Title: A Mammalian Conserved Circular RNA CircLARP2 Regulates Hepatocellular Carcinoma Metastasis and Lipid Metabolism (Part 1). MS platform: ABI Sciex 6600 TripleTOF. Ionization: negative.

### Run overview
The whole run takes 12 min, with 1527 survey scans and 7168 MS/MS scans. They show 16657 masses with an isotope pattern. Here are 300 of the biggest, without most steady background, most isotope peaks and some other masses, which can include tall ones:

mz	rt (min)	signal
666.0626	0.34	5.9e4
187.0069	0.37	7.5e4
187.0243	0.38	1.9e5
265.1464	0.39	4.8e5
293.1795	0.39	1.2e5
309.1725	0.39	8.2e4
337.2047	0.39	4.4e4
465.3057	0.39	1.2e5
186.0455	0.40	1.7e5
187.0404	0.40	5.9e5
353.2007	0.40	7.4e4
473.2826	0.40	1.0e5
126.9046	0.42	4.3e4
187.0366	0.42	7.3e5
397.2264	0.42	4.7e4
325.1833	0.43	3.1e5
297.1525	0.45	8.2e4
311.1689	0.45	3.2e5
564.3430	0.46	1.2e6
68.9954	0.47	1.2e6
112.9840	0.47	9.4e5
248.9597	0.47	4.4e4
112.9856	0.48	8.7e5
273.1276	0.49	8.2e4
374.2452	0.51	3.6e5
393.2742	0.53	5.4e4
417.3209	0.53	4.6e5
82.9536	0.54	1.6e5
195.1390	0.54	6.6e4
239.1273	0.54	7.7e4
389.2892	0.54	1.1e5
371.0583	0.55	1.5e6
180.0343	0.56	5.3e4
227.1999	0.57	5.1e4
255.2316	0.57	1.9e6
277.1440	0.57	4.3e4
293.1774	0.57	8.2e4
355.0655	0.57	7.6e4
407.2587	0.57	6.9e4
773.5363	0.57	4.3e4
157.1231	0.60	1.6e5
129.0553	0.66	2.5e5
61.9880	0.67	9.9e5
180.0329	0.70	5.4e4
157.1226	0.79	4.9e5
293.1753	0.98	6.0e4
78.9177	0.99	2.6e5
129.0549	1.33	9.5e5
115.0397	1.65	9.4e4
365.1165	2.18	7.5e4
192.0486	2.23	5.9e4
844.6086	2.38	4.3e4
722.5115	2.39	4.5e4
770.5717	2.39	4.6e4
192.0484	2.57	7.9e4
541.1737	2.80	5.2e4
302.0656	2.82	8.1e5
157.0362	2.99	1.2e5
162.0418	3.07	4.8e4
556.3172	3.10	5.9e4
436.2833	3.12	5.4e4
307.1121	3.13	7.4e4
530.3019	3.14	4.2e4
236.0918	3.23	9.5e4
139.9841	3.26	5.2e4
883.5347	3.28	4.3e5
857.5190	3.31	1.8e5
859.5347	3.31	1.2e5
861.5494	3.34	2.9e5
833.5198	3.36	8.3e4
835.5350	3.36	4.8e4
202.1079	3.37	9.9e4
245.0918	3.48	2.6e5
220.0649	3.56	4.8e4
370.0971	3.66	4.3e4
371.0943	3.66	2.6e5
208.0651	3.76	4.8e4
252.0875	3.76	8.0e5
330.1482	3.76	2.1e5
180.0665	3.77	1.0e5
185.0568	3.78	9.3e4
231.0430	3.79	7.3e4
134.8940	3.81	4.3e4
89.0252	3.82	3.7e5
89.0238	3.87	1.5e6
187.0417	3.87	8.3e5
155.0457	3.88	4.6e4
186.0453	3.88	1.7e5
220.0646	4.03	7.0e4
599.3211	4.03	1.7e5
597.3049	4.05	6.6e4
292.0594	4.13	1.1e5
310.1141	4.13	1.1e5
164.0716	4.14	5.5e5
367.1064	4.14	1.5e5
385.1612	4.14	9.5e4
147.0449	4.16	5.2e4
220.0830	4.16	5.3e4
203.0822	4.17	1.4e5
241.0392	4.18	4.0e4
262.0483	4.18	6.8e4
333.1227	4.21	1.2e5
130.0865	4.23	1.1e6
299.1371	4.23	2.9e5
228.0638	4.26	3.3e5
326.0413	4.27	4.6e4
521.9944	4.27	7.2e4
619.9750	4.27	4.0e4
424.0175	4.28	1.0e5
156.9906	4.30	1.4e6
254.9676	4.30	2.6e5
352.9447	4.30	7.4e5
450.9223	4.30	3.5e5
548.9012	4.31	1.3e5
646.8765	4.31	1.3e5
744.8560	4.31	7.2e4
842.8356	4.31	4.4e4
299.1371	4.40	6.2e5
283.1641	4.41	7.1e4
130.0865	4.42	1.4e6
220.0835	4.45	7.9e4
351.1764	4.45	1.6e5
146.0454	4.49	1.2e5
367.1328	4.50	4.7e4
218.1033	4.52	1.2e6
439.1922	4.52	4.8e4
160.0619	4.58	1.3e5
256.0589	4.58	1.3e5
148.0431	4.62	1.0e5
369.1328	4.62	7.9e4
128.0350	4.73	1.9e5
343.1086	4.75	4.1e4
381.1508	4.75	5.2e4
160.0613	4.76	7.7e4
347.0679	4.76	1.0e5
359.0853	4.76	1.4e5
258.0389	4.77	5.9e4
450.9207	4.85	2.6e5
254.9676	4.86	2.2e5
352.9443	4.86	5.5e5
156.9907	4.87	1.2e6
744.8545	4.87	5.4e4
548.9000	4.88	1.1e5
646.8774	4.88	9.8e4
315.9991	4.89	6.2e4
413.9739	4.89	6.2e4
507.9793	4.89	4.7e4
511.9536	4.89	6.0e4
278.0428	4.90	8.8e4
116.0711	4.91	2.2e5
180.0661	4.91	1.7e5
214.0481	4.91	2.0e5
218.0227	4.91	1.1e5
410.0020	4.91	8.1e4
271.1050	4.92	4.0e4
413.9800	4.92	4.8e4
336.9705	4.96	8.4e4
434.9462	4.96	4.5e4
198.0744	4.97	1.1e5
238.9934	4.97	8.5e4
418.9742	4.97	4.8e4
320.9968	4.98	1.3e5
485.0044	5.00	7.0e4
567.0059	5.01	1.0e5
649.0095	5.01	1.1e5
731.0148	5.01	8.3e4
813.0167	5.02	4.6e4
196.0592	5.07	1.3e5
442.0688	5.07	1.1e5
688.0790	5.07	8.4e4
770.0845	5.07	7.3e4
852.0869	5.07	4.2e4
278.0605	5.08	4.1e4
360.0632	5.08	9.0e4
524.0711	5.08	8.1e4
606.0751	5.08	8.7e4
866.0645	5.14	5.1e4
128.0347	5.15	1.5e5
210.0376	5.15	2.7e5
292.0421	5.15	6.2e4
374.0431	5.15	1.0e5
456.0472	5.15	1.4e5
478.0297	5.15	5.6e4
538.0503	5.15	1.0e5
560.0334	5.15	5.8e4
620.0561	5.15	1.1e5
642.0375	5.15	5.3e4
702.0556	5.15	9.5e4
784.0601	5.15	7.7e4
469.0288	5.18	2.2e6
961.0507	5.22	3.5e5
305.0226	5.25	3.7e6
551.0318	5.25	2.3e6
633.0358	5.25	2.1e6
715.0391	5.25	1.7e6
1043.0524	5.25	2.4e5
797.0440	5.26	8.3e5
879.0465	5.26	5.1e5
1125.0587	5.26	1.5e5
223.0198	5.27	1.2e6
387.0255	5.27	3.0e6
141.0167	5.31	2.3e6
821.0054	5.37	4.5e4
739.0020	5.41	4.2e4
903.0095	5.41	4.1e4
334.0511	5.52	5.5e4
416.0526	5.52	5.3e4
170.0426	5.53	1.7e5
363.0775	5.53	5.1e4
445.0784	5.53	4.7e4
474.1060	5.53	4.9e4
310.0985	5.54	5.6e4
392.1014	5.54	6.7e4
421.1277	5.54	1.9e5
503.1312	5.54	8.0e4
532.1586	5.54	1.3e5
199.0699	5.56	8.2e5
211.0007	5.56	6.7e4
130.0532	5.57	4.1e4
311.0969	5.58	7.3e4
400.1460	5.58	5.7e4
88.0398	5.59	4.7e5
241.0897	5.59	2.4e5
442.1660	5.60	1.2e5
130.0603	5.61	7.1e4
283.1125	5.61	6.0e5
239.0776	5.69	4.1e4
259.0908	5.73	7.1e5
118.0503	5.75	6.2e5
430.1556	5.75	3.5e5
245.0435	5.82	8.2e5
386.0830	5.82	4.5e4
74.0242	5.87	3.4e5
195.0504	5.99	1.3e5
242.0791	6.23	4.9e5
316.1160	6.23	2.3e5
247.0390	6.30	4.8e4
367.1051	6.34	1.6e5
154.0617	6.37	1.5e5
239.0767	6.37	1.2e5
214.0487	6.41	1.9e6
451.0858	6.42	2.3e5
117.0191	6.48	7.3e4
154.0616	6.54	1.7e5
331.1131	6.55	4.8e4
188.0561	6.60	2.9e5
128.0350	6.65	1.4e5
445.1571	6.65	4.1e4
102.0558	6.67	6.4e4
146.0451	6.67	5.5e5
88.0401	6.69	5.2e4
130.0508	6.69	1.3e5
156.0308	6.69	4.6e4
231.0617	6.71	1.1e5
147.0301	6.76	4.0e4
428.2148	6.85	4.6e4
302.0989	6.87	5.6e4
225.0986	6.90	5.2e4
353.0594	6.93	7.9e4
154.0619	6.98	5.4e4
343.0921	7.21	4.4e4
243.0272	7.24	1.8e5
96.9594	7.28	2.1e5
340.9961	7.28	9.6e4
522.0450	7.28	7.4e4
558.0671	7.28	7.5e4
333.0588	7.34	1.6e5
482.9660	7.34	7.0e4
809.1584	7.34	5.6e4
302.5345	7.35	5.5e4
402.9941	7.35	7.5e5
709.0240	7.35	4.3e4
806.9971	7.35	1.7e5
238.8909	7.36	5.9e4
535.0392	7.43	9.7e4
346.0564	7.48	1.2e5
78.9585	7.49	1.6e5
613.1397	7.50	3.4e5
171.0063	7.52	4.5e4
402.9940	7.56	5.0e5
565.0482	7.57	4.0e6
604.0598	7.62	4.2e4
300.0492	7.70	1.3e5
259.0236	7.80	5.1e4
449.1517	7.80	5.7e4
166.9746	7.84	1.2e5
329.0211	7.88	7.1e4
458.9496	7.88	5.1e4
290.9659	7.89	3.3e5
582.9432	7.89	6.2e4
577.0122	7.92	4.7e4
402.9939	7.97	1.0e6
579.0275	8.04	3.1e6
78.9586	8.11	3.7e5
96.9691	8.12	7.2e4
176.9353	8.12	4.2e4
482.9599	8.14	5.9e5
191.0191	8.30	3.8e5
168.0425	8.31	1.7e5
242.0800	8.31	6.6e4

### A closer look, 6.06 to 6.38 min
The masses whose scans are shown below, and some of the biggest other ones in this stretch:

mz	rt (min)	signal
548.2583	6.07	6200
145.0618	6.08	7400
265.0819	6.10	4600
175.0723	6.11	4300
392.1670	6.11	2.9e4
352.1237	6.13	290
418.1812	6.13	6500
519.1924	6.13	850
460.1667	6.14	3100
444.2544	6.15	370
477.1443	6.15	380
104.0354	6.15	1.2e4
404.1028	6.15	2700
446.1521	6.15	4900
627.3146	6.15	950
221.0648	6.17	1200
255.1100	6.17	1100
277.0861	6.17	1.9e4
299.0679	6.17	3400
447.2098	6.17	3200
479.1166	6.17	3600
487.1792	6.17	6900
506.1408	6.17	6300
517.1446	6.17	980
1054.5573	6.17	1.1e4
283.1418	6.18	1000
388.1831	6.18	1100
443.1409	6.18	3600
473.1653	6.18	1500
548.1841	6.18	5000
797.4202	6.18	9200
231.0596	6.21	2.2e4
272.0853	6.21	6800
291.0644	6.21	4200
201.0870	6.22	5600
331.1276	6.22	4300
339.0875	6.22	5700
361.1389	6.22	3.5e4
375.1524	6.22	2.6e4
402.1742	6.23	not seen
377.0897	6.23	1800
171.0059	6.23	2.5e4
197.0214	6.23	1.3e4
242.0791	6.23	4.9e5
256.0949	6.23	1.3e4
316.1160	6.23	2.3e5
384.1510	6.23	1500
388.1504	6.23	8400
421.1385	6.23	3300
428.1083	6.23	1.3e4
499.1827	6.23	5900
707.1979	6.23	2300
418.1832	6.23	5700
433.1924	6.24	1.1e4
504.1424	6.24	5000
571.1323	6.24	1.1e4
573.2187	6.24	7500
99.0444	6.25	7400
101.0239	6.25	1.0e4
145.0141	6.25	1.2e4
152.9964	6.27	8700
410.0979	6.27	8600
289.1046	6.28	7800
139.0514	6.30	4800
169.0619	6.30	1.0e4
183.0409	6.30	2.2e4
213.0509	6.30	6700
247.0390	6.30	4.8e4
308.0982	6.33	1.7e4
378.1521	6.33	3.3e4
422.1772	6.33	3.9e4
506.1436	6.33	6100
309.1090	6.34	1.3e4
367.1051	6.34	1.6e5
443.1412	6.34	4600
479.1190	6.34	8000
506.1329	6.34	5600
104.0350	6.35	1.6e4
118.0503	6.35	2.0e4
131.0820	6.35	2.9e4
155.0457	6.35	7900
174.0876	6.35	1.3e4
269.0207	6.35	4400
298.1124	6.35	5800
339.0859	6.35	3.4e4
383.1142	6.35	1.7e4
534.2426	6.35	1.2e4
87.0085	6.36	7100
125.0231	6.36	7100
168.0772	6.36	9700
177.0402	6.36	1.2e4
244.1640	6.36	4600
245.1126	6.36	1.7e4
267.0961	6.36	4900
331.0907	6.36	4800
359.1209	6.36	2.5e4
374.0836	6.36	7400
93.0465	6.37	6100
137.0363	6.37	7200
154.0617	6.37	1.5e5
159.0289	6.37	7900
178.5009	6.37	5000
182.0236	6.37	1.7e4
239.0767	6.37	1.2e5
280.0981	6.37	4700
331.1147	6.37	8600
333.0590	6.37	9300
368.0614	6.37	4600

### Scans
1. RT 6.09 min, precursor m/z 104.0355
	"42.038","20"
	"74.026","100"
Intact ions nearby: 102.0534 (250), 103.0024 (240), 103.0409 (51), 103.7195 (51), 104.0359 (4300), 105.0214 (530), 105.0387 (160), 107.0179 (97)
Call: [M-H]- of C3H7NO3; best candidate, uncertain: SERINE, NC(CO)C(=O)O. Confidence 0.66. Likely class: Carboxylic acids and derivatives.
Possible structures for C3H7NO3 [M-H]- (probability): SERINE, NC(CO)C(=O)O 66% | other 34%
Fragment ions: 74.026 C2H4NO2-

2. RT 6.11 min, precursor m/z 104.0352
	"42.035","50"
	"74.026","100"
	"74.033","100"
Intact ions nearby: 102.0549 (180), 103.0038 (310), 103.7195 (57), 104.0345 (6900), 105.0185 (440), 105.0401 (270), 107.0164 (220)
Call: Likely formula C3H7NO3 ([M-H]-, ion C3H6NO3-). This scan alone may not settle the call. Confidence 0.88.
Possible structures for C3H7NO3 [M-H]- (probability): SERINE, NC(CO)C(=O)O 39% | other 61%
Fragment ions: 42.035 C2H4N- | 74.026 C2H4NO2-

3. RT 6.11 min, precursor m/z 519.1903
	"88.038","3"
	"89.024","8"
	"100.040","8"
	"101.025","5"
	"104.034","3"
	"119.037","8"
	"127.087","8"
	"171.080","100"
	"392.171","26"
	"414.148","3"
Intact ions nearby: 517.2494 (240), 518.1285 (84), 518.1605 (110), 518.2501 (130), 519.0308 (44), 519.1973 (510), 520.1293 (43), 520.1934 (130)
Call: Fragments with one fitting formula: 100.040 C4H6NO2-, 89.024 C3H5O3-.

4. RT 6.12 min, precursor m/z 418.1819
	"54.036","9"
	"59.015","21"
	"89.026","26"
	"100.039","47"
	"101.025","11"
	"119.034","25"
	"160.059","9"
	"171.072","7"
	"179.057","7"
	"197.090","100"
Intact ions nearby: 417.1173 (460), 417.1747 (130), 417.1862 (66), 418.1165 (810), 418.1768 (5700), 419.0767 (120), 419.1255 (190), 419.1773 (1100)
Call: Likely formula C17H29N3O9 ([M-H]-, ion C17H28N3O9-). Confidence 0.81.
Possible structures for C17H29N3O9 [M-H]- (probability): CC(=O)NC1C(OC(C)C(N)C(=O)N2CCCC2C(=O)O)OC(CO)C(O)C1O (in silico) 11% | CC(=O)NC1C(OC(C)C(NC(=O)C2CCCN2)C(=O)O)OC(CO)C(O)C1O (in silico) 7% | other 82%
Fragment ions: 54.036 C3H4N- | 59.015 C2H3O2- | 101.025 C4H5O3- | 119.034 C4H7O4- | 179.057 C6H11O6-

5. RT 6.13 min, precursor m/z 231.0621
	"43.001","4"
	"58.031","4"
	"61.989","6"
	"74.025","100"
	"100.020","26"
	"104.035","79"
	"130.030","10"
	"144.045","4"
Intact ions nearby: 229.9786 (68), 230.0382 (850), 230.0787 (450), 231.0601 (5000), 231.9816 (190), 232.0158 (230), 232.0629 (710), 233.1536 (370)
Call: Formula candidates: C8H11N2O6- 0.84. Top candidate: [M-H]- of C8H12N2O6. If C8H11N2O6-: assigned product ions: 104.035 C3H6NO3-, 74.025 C2H4NO2-.

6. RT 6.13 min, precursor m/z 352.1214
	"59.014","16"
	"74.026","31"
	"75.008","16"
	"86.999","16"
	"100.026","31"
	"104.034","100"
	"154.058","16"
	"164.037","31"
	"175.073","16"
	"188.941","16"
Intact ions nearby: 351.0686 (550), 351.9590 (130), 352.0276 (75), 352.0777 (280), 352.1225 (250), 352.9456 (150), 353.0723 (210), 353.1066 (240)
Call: Fragments with one fitting formula: 104.034 C3H6NO3-, 75.008 C2H3O3-, 74.026 C2H4NO2-, 59.014 C2H3O2-. Possible markers: 74.026 (glycinate). The spectrum may be mixed.

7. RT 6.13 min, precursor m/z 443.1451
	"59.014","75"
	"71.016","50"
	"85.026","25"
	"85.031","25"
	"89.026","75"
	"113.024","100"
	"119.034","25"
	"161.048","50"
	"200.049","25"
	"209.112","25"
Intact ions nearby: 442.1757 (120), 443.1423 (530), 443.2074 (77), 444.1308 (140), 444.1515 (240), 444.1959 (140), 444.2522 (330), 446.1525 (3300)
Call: Fragments with one fitting formula: 113.024 C5H5O3-, 59.014 C2H3O2-. Possible markers: 113.024 (hexuronic acid or hexose fragment).

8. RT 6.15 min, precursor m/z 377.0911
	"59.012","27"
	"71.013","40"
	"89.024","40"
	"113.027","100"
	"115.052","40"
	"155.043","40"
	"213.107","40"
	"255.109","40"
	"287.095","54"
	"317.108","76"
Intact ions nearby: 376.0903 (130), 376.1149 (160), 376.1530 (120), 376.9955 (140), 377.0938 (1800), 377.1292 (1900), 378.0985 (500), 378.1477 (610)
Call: Ion formula probably C18H17O9-. This scan alone may not settle the call. Much of the strong signal is not assigned to this ion. The spectrum may be mixed.

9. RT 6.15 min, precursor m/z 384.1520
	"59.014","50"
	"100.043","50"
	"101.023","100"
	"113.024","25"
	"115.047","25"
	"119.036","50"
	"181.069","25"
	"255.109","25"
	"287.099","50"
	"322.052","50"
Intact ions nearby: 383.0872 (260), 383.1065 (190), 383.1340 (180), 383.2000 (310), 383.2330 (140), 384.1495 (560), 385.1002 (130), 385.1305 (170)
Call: Mass differences fit C5H7NO3 to 255.109. Fragments with one fitting formula: 113.024 C5H5O3-, 59.014 C2H3O2-. Possible markers: 113.024 (hexuronic acid or hexose fragment).

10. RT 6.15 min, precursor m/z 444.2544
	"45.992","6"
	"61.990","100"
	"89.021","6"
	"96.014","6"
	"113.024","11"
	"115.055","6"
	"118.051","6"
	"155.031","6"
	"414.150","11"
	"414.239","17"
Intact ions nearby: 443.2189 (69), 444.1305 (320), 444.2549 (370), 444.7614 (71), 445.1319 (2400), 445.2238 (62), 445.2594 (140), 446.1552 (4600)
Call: Fragments with one fitting formula: 118.051 C4H8NO3-, 113.024 C5H5O3-. The spectrum may be mixed.

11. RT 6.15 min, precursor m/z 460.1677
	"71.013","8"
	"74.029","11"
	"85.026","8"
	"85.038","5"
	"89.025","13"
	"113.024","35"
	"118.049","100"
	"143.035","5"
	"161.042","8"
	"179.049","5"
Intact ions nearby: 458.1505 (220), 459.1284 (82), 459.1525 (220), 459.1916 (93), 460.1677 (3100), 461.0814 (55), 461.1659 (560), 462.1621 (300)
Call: Fragments with one fitting formula: 113.024 C5H5O3-, 71.013 C3H3O2-. Possible markers: 113.024 (hexuronic acid or hexose fragment).

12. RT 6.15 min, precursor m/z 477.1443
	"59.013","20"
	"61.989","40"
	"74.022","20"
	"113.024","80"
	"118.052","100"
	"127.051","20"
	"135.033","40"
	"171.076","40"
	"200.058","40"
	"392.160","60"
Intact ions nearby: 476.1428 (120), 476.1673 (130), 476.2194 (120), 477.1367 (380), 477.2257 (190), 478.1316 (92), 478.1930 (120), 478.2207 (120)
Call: Fragments with one fitting formula: 113.024 C5H5O3-, 59.013 C2H3O2-. Possible markers: 113.024 (hexuronic acid or hexose fragment).

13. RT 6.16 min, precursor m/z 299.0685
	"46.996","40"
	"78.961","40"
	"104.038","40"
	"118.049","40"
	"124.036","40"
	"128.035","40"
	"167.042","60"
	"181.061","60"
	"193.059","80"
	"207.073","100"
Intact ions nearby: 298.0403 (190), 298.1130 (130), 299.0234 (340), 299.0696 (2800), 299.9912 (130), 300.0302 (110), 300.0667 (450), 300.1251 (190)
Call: [M+Na-2H]- of C10H18N2O5S; a weak lead is gamma-Glutamylmethionine, CSCCC(NC(=O)CCC(N)C(=O)O)C(=O)O or something close to it. Confidence 0.61. Likely class: Carboxylic acids and derivatives. This ion alone may not settle the call.
Fragment ions: 46.996 CH3S- | 128.035 C5H6NO3- | 167.042 C5H8N2NaO3- | 181.061 C8H9N2O3- | 193.059 C7H10N2NaO3- | 207.073 C8H12N2NaO3-

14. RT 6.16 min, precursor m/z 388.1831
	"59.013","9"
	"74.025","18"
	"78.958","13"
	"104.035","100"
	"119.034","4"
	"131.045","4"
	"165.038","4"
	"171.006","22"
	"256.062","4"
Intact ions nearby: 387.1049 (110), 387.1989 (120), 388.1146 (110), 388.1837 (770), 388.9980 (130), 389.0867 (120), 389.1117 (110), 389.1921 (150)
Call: Fragments with one fitting formula: 104.035 C3H6NO3-, 74.025 C2H4NO2-, 59.013 C2H3O2-. Possible markers: 74.025 (glycinate).

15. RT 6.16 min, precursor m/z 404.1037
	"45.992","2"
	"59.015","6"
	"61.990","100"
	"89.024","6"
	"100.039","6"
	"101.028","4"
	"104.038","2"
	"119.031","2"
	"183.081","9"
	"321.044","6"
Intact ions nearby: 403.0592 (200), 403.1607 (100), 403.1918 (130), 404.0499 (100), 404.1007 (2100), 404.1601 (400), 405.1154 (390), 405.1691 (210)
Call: Fragments with one fitting formula: 89.024 C3H5O3-, 59.015 C2H3O2-.

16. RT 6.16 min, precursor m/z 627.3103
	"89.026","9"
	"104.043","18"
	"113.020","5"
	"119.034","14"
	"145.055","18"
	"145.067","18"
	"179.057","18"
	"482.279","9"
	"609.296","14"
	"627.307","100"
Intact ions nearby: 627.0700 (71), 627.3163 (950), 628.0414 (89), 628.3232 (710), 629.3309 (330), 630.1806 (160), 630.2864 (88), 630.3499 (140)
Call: Mass differences fit H2O to 609.296.

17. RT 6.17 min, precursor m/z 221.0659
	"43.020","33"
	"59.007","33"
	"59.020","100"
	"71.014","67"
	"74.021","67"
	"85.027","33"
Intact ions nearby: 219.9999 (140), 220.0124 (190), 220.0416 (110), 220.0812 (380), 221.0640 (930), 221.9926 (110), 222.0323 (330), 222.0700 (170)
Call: Ion formula probably C8H13O7-. This scan alone may not settle the call. Much of the strong signal is not assigned to this ion.

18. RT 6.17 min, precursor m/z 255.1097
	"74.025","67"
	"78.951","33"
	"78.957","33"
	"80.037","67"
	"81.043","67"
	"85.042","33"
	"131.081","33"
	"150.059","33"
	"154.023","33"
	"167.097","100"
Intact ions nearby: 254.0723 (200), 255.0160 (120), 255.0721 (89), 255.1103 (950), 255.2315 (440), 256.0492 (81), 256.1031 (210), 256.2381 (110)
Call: Ion formula probably C10H15N4O4-. This scan alone may not settle the call. The spectrum may be mixed.

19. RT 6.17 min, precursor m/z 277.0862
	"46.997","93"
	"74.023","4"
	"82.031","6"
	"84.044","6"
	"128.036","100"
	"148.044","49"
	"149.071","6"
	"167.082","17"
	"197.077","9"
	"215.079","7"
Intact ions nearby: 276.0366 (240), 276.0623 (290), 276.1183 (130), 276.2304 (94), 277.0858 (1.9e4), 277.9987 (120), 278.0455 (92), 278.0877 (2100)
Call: Elutes with scan 13, and together they fit one molecule, C10H18N2O5S, as [M+Na-2H]- there and [M-H]- here. The ion is then C10H17N2O5S-.
Fragment ions: 46.997 CH3S- | 74.023 C2H4NO2- | 84.044 C4H6NO- | 128.036 C5H6NO3- | 148.044 C5H10NO2S- | 149.071 C8H9N2O- | 167.082 C8H11N2O2- | 197.077 C9H13N2OS-

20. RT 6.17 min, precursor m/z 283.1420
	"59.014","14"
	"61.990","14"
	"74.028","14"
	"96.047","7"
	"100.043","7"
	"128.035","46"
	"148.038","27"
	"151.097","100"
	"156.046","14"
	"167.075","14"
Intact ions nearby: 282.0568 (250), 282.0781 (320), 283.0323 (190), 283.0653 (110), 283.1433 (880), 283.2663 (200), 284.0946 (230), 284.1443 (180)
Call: Fragments with one fitting formula: 59.014 C2H3O2-. Formula candidates: C12H19N4O4- 0.33.

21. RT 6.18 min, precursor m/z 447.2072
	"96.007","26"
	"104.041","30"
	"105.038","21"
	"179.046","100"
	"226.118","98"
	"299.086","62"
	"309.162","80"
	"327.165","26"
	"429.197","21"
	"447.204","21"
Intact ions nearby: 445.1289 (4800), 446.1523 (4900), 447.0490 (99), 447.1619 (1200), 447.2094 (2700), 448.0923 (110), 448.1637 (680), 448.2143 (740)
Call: Mass differences fit H2O to 429.197. Formula candidates: C22H31N4O4S- 0.16.

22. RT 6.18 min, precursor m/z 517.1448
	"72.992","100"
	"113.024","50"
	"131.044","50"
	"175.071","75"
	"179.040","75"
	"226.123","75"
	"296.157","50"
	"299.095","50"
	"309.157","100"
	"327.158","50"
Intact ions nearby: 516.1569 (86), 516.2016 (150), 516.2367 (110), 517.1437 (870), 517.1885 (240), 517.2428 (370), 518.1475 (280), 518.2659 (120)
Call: Fragments with one fitting formula: 113.024 C5H5O3-, 72.992 C2HO3-. Possible markers: 113.024 (hexuronic acid or hexose fragment). The spectrum may be mixed.

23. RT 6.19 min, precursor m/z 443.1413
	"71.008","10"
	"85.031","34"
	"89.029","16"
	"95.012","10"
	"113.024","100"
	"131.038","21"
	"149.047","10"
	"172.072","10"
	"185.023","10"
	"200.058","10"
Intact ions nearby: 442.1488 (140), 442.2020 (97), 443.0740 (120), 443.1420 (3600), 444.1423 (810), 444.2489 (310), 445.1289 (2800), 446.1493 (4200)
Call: Ion formula probably C16H27O14-. Much of the strong signal is not assigned to this ion.

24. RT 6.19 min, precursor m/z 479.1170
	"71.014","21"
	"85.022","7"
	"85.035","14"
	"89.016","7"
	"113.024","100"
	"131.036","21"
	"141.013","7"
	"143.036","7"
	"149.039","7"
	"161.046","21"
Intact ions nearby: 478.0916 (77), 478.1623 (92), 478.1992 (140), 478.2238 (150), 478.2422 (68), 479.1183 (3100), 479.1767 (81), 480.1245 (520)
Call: Ion formula probably C16H28ClO14-. This ion alone may not settle the call. Confidence 0.84.
Fragment ions: 71.014 C3H3O2- | 89.016 C4H6Cl- | 113.024 C5H5O3- | 161.046 C6H9O5-

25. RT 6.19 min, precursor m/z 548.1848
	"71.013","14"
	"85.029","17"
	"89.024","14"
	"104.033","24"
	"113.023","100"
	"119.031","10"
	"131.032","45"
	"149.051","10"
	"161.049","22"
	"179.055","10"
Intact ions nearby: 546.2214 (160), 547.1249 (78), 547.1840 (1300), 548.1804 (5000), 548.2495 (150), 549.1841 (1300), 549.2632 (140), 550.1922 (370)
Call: Fragments with one fitting formula: 89.024 C3H5O3-, 71.013 C3H3O2-.

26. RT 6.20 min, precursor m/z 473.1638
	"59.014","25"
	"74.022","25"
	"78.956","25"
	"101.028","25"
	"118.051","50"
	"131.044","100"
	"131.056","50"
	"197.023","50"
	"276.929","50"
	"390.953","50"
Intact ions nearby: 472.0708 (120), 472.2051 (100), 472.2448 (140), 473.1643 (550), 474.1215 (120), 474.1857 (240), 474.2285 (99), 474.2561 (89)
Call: Fragments with one fitting formula: 118.051 C4H8NO3-, 59.014 C2H3O2-.

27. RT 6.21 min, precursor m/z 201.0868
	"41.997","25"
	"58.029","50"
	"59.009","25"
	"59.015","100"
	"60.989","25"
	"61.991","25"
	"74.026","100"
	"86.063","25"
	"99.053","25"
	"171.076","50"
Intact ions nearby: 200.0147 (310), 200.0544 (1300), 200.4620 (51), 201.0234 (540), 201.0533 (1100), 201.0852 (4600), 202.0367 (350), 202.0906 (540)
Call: Mass differences fit CH2O to 171.076. Fragments with one fitting formula: 74.026 C2H4NO2-, 59.015 C2H3O2-, 58.029 C2H4NO-. Possible markers: 74.026 (glycinate). Formula candidates: C8H13N2O4- 0.42.

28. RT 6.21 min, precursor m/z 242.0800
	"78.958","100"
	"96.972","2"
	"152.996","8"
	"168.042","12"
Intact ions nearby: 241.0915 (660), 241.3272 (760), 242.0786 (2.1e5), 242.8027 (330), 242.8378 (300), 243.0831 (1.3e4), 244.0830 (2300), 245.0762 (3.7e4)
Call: Composition C7H17NO6P-; not identified further. Confidence 1.00.
Fragment ions: 78.958 O3P- | 152.996 C3H6O5P- | 168.042 C4H11NO4P-

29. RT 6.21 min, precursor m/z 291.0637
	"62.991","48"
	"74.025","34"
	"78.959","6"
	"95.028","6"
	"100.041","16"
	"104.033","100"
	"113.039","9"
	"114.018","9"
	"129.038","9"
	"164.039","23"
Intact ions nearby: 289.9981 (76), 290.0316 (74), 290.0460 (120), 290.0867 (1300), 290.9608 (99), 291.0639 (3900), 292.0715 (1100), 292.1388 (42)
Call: Fragments with one fitting formula: 114.018 C4H4NO3-, 113.039 C9H5-, 100.041 C4H6NO2-, 74.025 C2H4NO2-. Possible markers: 74.025 (glycinate).

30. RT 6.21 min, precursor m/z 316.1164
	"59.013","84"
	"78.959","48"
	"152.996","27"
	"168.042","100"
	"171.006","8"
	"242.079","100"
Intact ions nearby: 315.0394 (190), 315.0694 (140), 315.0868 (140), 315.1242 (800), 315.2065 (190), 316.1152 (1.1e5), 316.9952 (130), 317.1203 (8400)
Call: C8H20NO6P, seen as [M+CH3COO]-; assigned to Glycero-3-phosphocholine, C[N+](C)(C)CCOP(=O)([O-])OCC(O)CO. Confidence 0.99. Likely class: Glycerophospholipids.
Possible structures for C8H20NO6P [M+CH3COO]- (probability): Glycero-3-phosphocholine, C[N+](C)(C)CCOP(=O)([O-])OCC(O)CO 99% | other 1%
Fragment ions: 59.013 C2H3O2- | 78.959 O3P- metaphosphate | 152.996 C3H6O5P- glycerophosphate minus water | 168.042 C4H11NO4P- | 171.006 C3H8O6P- | 242.079 C7H17NO6P- (piece *[N+](C)(C)CCOP(=O)([O-])OCC(O)CO)

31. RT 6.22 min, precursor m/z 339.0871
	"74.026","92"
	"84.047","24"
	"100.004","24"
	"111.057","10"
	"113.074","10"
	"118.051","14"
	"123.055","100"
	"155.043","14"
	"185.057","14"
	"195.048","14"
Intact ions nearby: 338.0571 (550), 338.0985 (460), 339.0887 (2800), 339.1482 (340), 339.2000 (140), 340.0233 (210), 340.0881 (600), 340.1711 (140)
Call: Fragments with one fitting formula: 118.051 C4H8NO3-, 111.057 C5H7N2O-, 100.004 C3H2NO3-, 84.047 C4H6NO-, 74.026 C2H4NO2-. Possible markers: 74.026 (glycinate). Formula candidates: C11H19N2O8S- 0.22.

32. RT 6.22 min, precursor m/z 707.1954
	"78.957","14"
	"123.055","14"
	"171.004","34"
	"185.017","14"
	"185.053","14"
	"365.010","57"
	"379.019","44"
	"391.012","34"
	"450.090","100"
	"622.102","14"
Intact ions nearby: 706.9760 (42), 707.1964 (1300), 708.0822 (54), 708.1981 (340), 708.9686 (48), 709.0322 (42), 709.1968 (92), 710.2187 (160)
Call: No annotation.

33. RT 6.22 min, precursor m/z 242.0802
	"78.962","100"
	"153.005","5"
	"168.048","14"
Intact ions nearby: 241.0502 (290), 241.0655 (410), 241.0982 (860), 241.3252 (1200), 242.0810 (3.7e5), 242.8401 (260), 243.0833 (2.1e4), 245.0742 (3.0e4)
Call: Composition C7H17NO6P-; not identified further. This scan alone may not settle the call. Much of the strong signal is not assigned to this ion.

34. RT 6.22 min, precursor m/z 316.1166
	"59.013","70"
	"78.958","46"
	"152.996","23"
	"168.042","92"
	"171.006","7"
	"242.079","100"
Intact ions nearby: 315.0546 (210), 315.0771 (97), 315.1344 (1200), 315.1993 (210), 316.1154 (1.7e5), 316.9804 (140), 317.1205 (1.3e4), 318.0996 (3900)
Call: C8H20NO6P, seen as [M+CH3COO]-; assigned to Glycero-3-phosphocholine, C[N+](C)(C)CCOP(=O)([O-])OCC(O)CO. Confidence 0.99. Likely class: Glycerophospholipids.
Possible structures for C8H20NO6P [M+CH3COO]- (probability): Glycero-3-phosphocholine, C[N+](C)(C)CCOP(=O)([O-])OCC(O)CO 99% | other 1%
Fragment ions: 59.013 C2H3O2- | 78.958 O3P- metaphosphate | 152.996 C3H6O5P- glycerophosphate minus water | 168.042 C4H11NO4P- | 171.006 C3H8O6P- | 242.079 C7H17NO6P- (piece *[N+](C)(C)CCOP(=O)([O-])OCC(O)CO)

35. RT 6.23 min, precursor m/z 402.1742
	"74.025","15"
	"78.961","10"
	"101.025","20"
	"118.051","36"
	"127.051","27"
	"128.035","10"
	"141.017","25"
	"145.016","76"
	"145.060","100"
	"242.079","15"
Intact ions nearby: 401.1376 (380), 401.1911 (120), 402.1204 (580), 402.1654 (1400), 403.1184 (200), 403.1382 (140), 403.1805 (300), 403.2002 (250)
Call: Fragments with one fitting formula: 118.051 C4H8NO3-, 74.025 C2H4NO2-.

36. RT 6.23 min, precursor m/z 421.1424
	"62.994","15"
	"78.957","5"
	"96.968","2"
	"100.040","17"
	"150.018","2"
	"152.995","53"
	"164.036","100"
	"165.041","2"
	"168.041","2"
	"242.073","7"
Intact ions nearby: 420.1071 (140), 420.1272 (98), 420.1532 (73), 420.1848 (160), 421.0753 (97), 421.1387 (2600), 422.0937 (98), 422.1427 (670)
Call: Fragments with one fitting formula: 100.040 C4H6NO2-. Formula candidates: C23H21N2O6- 0.15; C20H25N2O6S- 0.09.

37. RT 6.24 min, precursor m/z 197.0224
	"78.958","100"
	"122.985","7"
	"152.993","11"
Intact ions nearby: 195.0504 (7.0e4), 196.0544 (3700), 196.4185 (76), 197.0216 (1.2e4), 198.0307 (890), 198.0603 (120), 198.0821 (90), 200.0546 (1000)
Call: Likely formula C5H11O6P ([M-H]-, ion C5H10O6P-). Confidence 0.96. Likely class: Glycerophospholipids.
Possible structures for C5H11O6P [M-H]- (probability): C=COP(=O)(O)OCC(O)CO (in silico) 7% | (3-ethenoxy-2-hydroxypropyl) dihydrogen phosphate, C=COCC(O)COP(=O)(O)O 4% | other 89%
Fragment ions: 78.958 O3P- | 122.985 C2H4O4P-

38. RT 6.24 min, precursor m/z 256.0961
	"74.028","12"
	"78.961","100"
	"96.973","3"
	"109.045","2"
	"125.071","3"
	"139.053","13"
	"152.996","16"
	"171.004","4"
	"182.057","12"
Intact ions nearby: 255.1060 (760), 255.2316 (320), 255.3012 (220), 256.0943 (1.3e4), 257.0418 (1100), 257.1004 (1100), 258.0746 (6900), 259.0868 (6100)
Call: Appears at about the same time as scan 30, and together they fit one molecule, C8H20NO6P, as [M+CH3COO]- there and [M-H]- here. The ion is then C8H19NO6P-.

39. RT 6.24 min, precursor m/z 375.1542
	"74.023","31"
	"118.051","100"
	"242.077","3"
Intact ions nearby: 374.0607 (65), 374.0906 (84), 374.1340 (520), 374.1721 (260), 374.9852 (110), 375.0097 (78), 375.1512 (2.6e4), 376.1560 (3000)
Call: Fragments with one fitting formula: 118.051 C4H8NO3-, 74.023 C2H4NO2-. Possible markers: 74.023 (glycinate).

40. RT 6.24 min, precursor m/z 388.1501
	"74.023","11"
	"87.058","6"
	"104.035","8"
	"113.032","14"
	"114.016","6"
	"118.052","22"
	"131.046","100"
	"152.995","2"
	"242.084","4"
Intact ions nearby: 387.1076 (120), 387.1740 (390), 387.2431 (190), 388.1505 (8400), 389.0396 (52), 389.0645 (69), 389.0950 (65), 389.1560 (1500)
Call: Fragments with one fitting formula: 104.035 C3H6NO3-, 74.023 C2H4NO2-.

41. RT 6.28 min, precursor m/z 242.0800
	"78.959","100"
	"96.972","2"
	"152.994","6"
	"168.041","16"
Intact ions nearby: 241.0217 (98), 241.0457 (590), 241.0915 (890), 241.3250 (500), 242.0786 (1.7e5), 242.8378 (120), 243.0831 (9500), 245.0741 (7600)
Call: Composition C7H17NO6P-; not identified further. Confidence 1.00.
Fragment ions: 78.959 O3P- | 152.994 C3H6O5P-

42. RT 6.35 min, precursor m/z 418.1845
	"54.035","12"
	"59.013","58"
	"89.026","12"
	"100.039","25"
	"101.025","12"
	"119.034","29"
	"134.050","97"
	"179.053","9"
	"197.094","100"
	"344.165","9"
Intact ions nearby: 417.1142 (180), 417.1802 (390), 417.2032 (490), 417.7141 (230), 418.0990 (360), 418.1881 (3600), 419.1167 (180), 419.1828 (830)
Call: Likely formula C17H29N3O9 ([M-H]-, ion C17H28N3O9-). Confidence 0.77.
Possible structures for C17H29N3O9 [M-H]- (probability): CC(=O)NC1C(OC(C)C(N)C(=O)N2CCCC2C(=O)O)OC(CO)C(O)C1O (in silico) 11% | CC(=O)NC1C(OC(C)C(NC(=O)C2CCCN2)C(=O)O)OC(CO)C(O)C1O (in silico) 7% | other 82%
Fragment ions: 54.035 C3H4N- | 59.013 C2H3O2- | 101.025 C4H5O3- | 119.034 C4H7O4- | 197.094 C9H13N2O3-

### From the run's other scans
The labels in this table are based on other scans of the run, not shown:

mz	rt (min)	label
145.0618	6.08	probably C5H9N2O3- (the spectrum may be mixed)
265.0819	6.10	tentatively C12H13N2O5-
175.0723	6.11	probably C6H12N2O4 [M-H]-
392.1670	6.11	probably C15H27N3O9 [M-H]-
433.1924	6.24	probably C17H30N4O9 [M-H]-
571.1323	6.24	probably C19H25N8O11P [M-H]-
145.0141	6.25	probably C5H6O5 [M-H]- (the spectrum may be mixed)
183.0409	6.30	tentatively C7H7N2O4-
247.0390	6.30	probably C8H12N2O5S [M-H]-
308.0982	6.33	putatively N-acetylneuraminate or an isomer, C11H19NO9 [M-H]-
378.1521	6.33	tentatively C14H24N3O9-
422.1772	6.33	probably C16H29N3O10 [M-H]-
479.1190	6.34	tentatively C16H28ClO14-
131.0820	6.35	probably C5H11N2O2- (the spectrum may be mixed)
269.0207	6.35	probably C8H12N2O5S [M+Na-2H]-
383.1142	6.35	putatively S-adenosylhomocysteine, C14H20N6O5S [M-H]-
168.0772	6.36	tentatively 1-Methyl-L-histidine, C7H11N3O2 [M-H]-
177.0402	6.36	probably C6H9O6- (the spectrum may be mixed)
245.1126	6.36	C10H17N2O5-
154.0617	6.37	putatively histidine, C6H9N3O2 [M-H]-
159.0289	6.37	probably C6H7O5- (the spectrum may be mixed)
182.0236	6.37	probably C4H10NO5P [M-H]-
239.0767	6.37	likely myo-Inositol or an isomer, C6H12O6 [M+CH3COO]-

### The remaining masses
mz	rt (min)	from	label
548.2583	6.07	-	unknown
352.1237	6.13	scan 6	unknown
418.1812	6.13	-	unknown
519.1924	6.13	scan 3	unknown
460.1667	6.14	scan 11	unknown
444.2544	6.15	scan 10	unknown
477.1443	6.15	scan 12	unknown
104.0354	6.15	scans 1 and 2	tentatively SERINE, C3H7NO3 [M-H]-
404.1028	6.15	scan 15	unknown
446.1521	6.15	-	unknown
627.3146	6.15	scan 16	unknown
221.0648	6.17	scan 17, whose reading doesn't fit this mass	unknown
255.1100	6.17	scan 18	tentatively C10H15N4O4- (the spectrum may be mixed)
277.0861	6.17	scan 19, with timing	probably [M-H]- of the molecule that gives 299.0679 (tentatively gamma-Glutamylmethionine or an isomer)
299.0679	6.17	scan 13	tentatively gamma-Glutamylmethionine or an isomer, C10H18N2O5S [M+Na-2H]-
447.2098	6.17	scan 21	unknown
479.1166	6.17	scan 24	tentatively C16H28ClO14-
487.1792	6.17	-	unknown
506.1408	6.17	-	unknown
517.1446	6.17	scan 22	unknown
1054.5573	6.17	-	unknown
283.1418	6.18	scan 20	unknown
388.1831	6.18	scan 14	unknown
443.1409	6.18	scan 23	tentatively C16H27O14- (the spectrum may be mixed)
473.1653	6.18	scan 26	unknown
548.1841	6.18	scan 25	unknown
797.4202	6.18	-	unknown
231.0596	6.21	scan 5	unknown
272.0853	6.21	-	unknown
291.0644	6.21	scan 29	unknown
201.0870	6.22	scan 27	unknown
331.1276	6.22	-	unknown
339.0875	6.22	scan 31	unknown
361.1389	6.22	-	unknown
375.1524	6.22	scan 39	unknown
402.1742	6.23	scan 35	unknown
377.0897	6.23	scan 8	tentatively C18H17O9- (the spectrum may be mixed)
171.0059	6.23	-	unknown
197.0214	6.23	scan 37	probably C5H11O6P [M-H]-
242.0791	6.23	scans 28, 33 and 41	C7H17NO6P-
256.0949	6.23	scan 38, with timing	probably [M-H]- of the molecule that gives 316.1160 (Glycero-3-phosphocholine)
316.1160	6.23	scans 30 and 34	Glycero-3-phosphocholine, C8H20NO6P [M+CH3COO]-
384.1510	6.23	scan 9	unknown
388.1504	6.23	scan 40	unknown
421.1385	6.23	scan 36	unknown
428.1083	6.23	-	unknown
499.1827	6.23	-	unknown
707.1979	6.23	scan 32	unknown
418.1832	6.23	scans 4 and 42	probably C17H29N3O9 [M-H]-
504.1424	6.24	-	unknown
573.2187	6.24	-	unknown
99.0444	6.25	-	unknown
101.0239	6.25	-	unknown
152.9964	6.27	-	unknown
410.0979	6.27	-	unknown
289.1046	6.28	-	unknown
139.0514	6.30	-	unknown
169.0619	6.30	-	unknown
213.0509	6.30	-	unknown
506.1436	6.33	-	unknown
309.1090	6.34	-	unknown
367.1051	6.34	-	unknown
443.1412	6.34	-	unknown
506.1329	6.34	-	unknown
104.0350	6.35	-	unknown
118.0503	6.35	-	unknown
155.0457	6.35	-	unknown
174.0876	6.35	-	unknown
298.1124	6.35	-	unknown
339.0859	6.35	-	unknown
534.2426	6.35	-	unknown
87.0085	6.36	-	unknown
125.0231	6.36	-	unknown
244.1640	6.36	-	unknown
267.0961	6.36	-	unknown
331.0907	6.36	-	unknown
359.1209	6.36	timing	probably [2M-H]- of the molecule that gives 239.0767 (likely myo-Inositol or an isomer)
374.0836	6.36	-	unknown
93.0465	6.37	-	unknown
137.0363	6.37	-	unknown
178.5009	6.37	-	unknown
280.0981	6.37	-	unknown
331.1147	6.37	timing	probably [2M+Na-2H]- of the molecule that gives 154.0617 (putatively histidine)
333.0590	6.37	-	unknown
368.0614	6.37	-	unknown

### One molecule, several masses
- At 6.17 min, 2 masses probably come from one molecule, tentatively gamma-Glutamylmethionine or an isomer (C10H18N2O5S): 299.0679 [M+Na-2H]- and 277.0861 [M-H]-.
- At 6.23 min, 2 masses probably come from one molecule, Glycero-3-phosphocholine (C8H20NO6P): 316.1160 [M+CH3COO]- and 256.0949 [M-H]-.
- At 6.37 min, 2 masses probably come from one molecule, putatively histidine (C6H9N3O2): 154.0617 [M-H]- and 331.1147 [2M+Na-2H]-.
- At 6.37 min, 2 masses probably come from one molecule, likely myo-Inositol or an isomer (C6H12O6): 239.0767 [M+CH3COO]- and 359.1209 [2M-H]-.